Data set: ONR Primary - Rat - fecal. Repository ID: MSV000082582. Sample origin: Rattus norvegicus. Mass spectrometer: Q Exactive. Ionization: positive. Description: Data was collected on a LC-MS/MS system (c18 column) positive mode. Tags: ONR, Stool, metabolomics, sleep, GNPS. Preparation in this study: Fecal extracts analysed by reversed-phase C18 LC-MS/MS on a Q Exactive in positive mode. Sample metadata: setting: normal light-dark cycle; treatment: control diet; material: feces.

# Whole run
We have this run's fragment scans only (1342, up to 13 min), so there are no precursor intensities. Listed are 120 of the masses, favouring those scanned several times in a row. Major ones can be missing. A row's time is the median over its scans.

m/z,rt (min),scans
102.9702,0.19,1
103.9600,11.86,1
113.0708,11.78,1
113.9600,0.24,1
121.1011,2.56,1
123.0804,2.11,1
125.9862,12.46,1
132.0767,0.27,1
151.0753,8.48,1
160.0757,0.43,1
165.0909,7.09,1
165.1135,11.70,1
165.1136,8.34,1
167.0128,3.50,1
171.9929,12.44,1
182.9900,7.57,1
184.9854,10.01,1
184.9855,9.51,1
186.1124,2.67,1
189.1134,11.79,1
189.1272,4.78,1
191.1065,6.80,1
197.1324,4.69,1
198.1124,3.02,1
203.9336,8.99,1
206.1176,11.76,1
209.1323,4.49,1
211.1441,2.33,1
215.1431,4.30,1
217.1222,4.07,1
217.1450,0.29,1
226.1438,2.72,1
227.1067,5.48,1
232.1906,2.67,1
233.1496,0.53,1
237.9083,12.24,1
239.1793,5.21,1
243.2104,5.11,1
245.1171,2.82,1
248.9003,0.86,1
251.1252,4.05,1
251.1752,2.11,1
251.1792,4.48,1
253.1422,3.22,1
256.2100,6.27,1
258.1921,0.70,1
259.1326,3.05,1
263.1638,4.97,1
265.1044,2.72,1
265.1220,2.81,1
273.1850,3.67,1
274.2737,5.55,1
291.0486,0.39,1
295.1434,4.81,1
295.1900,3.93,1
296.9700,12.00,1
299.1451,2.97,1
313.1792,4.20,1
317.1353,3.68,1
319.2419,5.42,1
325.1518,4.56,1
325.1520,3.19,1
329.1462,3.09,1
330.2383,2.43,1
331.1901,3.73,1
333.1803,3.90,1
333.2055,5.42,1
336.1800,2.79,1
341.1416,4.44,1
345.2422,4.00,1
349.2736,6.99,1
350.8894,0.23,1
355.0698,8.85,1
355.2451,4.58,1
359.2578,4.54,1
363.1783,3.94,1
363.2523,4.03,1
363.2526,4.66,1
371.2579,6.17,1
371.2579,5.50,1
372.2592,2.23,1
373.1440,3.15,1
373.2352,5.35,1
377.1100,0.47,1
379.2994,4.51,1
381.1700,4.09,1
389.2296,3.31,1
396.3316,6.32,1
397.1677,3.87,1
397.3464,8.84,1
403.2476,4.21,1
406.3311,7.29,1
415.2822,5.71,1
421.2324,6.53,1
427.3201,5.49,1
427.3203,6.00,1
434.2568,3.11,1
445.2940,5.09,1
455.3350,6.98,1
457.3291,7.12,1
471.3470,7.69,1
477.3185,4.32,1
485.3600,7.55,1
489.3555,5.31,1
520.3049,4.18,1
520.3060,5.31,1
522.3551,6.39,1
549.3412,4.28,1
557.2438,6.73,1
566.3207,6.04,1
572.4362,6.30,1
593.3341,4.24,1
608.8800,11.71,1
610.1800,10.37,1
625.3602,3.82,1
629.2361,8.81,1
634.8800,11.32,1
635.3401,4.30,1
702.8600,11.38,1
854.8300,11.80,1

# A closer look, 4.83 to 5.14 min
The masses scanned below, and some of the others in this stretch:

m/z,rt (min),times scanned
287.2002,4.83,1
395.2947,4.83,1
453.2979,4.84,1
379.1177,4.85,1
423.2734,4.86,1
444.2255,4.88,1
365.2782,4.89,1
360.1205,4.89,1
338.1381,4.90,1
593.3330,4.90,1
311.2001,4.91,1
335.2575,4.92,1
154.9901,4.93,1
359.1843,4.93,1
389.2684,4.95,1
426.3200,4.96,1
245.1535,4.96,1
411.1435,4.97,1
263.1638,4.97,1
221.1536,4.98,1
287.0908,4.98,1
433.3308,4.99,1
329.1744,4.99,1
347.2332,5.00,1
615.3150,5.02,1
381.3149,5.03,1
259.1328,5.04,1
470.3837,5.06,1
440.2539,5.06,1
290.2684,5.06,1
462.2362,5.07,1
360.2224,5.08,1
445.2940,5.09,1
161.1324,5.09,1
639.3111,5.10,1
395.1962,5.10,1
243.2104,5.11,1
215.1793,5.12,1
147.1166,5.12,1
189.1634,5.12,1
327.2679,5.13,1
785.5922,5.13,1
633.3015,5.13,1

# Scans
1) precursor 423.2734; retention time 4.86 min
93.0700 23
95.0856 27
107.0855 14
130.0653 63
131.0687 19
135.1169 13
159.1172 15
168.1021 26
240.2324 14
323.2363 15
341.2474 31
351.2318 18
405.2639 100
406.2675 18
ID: C24H39O6+; most likely C24H38O6 as [M+H]+. No structure assigned. A better scan would help confirm this. (p = 0.87)

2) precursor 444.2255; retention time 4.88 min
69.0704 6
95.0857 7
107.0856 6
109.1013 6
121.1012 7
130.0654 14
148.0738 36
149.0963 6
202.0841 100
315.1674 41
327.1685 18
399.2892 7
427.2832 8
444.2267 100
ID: Tentative composition C25H31N3NaO3+. A better scan would help confirm this. (p = 0.87)

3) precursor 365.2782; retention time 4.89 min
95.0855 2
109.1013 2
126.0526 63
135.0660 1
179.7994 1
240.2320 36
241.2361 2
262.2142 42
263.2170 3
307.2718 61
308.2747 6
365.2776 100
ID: Fragment formulas: 307.2718 C17H36N2NaO+, 262.2142 C15H29NNaO+, 240.2320 C15H30NO+, 126.0526 C4H9NNaO2+. Lauramidopropyl betaine, CCCCCCCCCCCC(=O)NCCC[N+](C)(C)CC(=O)[O-] or a close isomer (C19H38N2O3, [M+Na]+). (p = 0.94)

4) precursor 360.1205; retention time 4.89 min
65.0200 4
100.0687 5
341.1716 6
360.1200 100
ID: Composition C20H19NNaO4+; not identified further. This ion alone may not settle the call.

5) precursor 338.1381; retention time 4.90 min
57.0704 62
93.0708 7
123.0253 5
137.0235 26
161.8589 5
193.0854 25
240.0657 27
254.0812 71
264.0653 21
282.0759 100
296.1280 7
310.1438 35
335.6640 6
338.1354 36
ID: Composition C20H20NO4+; not identified further. (p = 0.92)

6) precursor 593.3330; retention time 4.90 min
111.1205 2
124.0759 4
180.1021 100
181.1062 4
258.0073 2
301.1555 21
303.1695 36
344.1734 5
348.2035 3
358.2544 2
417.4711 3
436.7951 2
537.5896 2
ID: Assigned product ions: 303.1695 C17H23N2O3+, 301.1555 C17H21N2O3+, 180.1021 C10H14NO2+. [M+H]+ of C33H44N4O6; a weak lead is Urobilinogen, CCC1=C(C)C(Cc2[nH]c(Cc3[nH]c(CC4NC(=O)C(C)=C4CC)c(C)c3CCC(=O)O)c(CCC(=O)O)c2C)NC1=O or something close to it. (p = 0.51).
Candidates for C33H44N4O6 [M+H]+, with the chance of each:
  Urobilinogen, CCC1=C(C)C(Cc2[nH]c(Cc3[nH]c(CC4NC(=O)C(C)=C4CC)c(C)c3CCC(=O)O)c(CCC(=O)O)c2C)NC1=O (36%)
  CCC1=C(C)C(Cc2[nH]c(Cc3[nH]c(CC4NC(=O)C(CC)=C4C)c(C)c3CCC(=O)O)c(CCC(=O)O)c2C)NC1=O (6%)
  something else (58%)

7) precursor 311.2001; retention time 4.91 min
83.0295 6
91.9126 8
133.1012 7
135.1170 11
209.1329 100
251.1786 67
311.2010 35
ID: Fragment formulas: 251.1786 C19H23+, 209.1329 C16H17+, 135.1170 C10H15+. Composition C21H27O2+; not identified further. (p = 0.96).
Candidates, with the chance of each:
  methyl 7-oxodehydroabietate, COC(=O)C1(C)CCCC2(C)c3ccc(C(C)C)cc3C(=O)CC12 as [M+H-H2O]+ (17%)
  COC(=O)C1(C)CCCc2c1cc1cc(C(C)C)ccc1c2C as [M+H]+ (6%)
  20-Nor-3alpha-acetoxy-abieta-5,7,9,11,13-pentaene, CC(=O)OC1CCc2c(ccc3cc(C(C)C)ccc23)C1(C)C as [M+H]+ (5%)
  something else (72%)

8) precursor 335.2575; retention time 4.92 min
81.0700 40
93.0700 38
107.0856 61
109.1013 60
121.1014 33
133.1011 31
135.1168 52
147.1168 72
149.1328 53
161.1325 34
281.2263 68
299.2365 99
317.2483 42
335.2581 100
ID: Formula C21H34O3, ion [M+H]+. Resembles 11-Keto-pregnanediol (C12CCC3CC(O)CCC3(C)C1C(=O)CC1(C)C(C(C)O)CCC21) but not peak for peak; possibly an isomer.

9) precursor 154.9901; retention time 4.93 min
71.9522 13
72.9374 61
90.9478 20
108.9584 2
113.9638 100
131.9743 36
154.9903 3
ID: Reads as inorganic or metal-containing ion. (p = 0.80)

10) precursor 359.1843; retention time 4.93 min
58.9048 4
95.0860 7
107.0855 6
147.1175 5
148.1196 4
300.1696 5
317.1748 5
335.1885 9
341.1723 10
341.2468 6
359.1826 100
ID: Tentative composition C19H28NaO5+. A better scan would help confirm this. (p = 0.78)

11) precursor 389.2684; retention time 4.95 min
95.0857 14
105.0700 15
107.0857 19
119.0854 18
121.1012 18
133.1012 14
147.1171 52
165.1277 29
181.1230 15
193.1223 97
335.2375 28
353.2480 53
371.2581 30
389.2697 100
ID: C24H37O4+; most likely C24H36O4 as [M+H]+. No structure assigned. (p = 0.71).
Candidates for C24H36O4 [M+H]+, with the chance of each:
  3beta-Hydroxy-11-oxo-5beta-chol-8-en-24-oic Acid, CC(CCC(=O)O)C1CCC2C3=C(C(=O)CC21C)C1(C)CCC(O)CC1CC3 (18%)
  3beta-Hydroxy-7-oxochol-5-en-24-oic Acid, CC(CCC(=O)O)C1CCC2C3C(=O)C=C4CC(O)CCC4(C)C3CCC12C (9%)
  3,6-Diketocholanic acid, CC(CCC(=O)O)C1CCC2C3CC(=O)C4CC(=O)CCC4(C)C3CCC12C (4%)
  something else (69%)

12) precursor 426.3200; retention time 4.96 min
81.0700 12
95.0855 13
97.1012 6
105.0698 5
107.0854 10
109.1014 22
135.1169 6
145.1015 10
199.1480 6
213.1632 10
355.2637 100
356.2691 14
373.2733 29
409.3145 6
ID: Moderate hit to cholic acid, C1(C(C)CCC(=O)O)CCC2C3C(O)CC4CC(O)CCC4(C)C3CC(O)C12C; C24H40O5 as [M+NH4]+. The formula is firmer than the structure.

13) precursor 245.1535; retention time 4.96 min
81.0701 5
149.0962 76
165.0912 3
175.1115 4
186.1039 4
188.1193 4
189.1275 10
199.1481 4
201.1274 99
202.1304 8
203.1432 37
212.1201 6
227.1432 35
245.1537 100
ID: Fragments: 201.1274 C14H17O+, 149.0962 C10H13O+. Composition C16H21O2+; not identified further. (p = 1.00)

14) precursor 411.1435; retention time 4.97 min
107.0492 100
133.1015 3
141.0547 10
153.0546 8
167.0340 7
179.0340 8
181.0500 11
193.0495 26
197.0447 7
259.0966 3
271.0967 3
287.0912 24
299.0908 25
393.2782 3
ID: Composition C23H23O7+; not identified further. (p = 0.99)

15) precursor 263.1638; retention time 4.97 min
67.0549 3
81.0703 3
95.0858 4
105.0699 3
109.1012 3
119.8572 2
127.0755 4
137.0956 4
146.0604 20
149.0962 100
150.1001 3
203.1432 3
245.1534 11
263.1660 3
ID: Peaks explained: 245.1534 C16H21O2+, 149.0962 C10H13O+. Composition C16H23O3+; not identified further. (p = 1.00)

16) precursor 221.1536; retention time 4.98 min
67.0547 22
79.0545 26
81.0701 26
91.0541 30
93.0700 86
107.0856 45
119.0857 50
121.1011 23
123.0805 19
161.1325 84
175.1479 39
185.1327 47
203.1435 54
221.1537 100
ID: Composition C14H21O2+; not identified further. (p = 1.00)

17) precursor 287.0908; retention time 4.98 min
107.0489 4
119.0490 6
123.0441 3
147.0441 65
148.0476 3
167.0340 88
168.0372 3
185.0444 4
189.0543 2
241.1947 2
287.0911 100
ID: Peaks explained: 189.0543 C11H9O3+, 167.0340 C8H7O4+, 147.0441 C9H7O2+, 123.0441 C7H7O2+, 119.0490 C8H7O+. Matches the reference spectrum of Sakuranetin. Formula C16H14O5, ion [M+H]+, structure COc1cc(O)c2c(c1)OC(c1ccc(O)cc1)CC2=O.

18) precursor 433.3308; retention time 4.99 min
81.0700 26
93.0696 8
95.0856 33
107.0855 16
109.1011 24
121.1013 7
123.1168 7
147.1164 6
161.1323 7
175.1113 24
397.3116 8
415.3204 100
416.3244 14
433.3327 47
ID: Composition C27H45O4+; not identified further. (p = 1.00)

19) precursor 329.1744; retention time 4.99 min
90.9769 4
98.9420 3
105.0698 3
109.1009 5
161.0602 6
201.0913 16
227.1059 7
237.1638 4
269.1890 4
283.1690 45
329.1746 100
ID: Peaks explained: 283.1690 C19H23O2+, 227.1059 C15H15O2+, 201.0913 C13H13O2+. Composition C20H25O4+; not identified further. (p = 1.00)

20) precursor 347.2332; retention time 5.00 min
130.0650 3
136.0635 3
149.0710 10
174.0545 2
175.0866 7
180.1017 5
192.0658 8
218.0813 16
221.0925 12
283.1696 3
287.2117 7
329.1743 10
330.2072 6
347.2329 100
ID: Assigned product ions: 221.0925 C11H13N2O3+, 218.0813 C12H12NO3+. C20H31N2O3+; most likely C20H30N2O3 as [M+H]+. No structure assigned. (p = 0.86)

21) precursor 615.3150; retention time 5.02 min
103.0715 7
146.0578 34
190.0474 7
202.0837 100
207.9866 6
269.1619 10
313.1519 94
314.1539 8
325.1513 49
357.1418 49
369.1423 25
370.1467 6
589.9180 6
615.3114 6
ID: Likely Urobilinogen, CCC1=C(C)C(Cc2[nH]c(Cc3[nH]c(CC4NC(=O)C(C)=C4CC)c(C)c3CCC(=O)O)c(CCC(=O)O)c2C)NC1=O (C33H44N4O6, [M+Na]+). (p = 0.70).
Candidates for C33H44N4O6 [M+Na]+, with the chance of each:
  Urobilinogen, CCC1=C(C)C(Cc2[nH]c(Cc3[nH]c(CC4NC(=O)C(C)=C4CC)c(C)c3CCC(=O)O)c(CCC(=O)O)c2C)NC1=O (70%)
  CCC1=C(C)C(Cc2[nH]c(Cc3[nH]c(CC4NC(=O)C(CC)=C4C)c(C)c3CCC(=O)O)c(CCC(=O)O)c2C)NC1=O (8%)
  something else (22%)

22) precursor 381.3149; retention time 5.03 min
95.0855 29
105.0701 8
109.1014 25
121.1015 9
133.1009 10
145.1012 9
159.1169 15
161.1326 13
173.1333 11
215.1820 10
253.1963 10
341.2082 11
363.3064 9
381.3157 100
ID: Composition C27H41O+; not identified further. (p = 1.00) Class: Steroids and steroid derivatives.

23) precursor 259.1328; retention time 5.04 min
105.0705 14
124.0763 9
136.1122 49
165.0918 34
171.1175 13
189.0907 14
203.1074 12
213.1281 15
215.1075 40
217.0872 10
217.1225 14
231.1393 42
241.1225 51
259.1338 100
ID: Composition C16H19O3+; not identified further. (p = 1.00).
Candidates for C16H20O4 [M+H-H2O]+, with the chance of each:
  CC(=CCC1=C(C)C(=O)C(C)=C(C)C1=O)CCC(=O)O (22%)
  Cc1c(C)c(O)c(C=CC2(C)CCC(=O)O2)c(C)c1O (14%)
  something else (64%)

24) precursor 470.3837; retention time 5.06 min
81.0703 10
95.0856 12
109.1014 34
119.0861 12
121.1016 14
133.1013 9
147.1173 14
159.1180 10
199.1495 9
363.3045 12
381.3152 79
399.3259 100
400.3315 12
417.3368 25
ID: Assigned product ions: 399.3259 C27H43O2+, 381.3152 C27H41O+. C27H52NO5+; most likely C27H48O5 as [M+NH4]+. No structure assigned. (p = 0.97). Class: Steroids and steroid derivatives.
Candidates for C27H48O5 [M+NH4]+, with the chance of each:
  5beta-Bufol, CC(CCCC(C)(O)CO)C1CCC2C3C(O)CC4CC(O)CCC4(C)C3CC(O)C12C (9%)
  5alpha-cholestan-3beta,6alpha,8beta,15alpha,24S-triol, CC(C)C(O)CCC(C)C1CC(O)C2C1(C)CCC1C3(C)CCC(O)CC3C(O)CC12O (6%)
  something else (85%)

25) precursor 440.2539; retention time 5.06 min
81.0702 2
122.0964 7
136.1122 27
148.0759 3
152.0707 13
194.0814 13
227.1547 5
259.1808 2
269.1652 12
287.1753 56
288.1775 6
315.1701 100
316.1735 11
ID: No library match. Formula candidates: C25H34N3O4+ 0.88. The first would be C25H33N3O4 as [M+H]+. If C25H34N3O4+: fragment formulas: 315.1701 C18H23N2O3+, 287.1753 C17H23N2O2+.

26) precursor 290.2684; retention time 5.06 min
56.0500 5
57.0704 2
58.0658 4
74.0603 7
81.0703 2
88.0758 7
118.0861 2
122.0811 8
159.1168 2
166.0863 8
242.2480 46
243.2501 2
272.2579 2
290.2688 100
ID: C16H36NO3+; most likely C16H35NO3 as [M+H]+. No structure assigned. (p = 0.87). Class: Organonitrogen compounds.
Candidates for C16H35NO3 [M+H]+, with the chance of each:
  N,N-bis(2-hydroxyethyl)dodecan-1-amine oxide, CCCCCCCCCCCC[N+]([O-])(CCO)CCO (49%)
  something else (51%)

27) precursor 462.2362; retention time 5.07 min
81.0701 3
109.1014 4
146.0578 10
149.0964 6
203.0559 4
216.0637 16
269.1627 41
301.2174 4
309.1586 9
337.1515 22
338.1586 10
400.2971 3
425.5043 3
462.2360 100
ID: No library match. Formula: undetermined. Fragments with one fitting formula: 149.0964 C10H13O+, 109.1014 C8H13+, 81.0701 C6H9+.

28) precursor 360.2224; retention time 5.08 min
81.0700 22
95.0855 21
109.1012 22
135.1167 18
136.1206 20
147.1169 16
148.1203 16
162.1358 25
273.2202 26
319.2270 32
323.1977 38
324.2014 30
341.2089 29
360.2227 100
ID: Tentative composition C20H32NaO4+. What was isolated is the M+1 isotope of that ion. (p = 0.70)

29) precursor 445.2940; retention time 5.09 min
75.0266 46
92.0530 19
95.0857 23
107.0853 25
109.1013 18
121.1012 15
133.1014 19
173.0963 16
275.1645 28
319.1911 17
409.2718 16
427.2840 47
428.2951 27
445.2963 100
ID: Assigned ions: 427.2840 C27H39O4+, 275.1645 C17H23O3+, 107.0853 C8H11+, 95.0857 C7H11+. Tentative composition C27H41O5+. (p = 0.78)

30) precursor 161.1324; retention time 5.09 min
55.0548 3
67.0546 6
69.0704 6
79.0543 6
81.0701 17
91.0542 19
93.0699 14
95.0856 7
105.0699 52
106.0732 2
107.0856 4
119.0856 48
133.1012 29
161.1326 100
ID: Composition C12H17+; not identified further. (p = 0.99)

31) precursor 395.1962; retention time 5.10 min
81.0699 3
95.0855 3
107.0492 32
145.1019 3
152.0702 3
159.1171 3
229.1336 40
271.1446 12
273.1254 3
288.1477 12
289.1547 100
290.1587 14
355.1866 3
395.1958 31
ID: C23H27N2O4+; most likely C23H26N2O4 as [M+H]+. No structure assigned. (p = 0.96)

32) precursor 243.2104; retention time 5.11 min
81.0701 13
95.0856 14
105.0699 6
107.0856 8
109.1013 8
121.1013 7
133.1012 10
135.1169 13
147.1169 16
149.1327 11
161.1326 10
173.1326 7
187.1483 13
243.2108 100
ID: Fragments: 147.1169 C11H15+, 95.0856 C7H11+. Composition C18H27+; not identified further. (p = 1.00)

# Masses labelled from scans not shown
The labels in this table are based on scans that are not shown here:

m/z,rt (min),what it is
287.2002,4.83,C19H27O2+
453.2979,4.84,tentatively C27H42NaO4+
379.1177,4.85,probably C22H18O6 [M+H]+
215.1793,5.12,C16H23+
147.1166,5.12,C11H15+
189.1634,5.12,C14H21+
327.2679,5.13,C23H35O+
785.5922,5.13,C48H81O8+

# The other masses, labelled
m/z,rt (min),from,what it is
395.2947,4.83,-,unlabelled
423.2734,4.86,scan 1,probably C24H38O6 [M+H]+
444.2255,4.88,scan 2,tentatively C25H31N3NaO3+
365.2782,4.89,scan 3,"Lauramidopropyl betaine or an isomer, C19H38N2O3 [M+Na]+, usually a lab contaminant"
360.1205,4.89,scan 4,probably C20H19NNaO4+
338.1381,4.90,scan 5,C20H20NO4+
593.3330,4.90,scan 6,"tentatively Urobilinogen or an isomer, C33H44N4O6 [M+H]+"
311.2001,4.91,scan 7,C21H27O2+
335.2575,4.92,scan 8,"tentatively 11-Keto-pregnanediol or an isomer, C21H34O3 [M+H]+"
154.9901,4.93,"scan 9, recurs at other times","probably an inorganic or metal-containing ion (perhaps background, or a peak's tail)"
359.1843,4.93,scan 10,tentatively C19H28NaO5+
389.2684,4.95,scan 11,probably C24H36O4 [M+H]+
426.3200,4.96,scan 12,"tentatively cholic acid or an isomer, C24H40O5 [M+NH4]+"
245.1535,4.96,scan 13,C16H21O2+
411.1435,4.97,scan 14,C23H23O7+
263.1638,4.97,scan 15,C16H23O3+
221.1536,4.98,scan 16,C14H21O2+
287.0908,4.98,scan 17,"putatively Sakuranetin, C16H14O5 [M+H]+"
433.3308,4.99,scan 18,C27H45O4+
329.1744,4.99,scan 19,C20H25O4+
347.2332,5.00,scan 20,probably C20H30N2O3 [M+H]+
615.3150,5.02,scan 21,"likely Urobilinogen, C33H44N4O6 [M+Na]+"
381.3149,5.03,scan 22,C27H41O+
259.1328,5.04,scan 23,C16H19O3+
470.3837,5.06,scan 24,probably C27H48O5 [M+NH4]+
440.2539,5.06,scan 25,unlabelled
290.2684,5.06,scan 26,probably C16H35NO3 [M+H]+
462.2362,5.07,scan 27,unlabelled
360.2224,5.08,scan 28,perhaps an isotope peak of C20H32NaO4+
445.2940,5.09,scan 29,tentatively C27H41O5+
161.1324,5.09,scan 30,C12H17+
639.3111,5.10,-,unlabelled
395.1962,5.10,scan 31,probably C23H26N2O4 [M+H]+
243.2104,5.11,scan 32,C18H27+
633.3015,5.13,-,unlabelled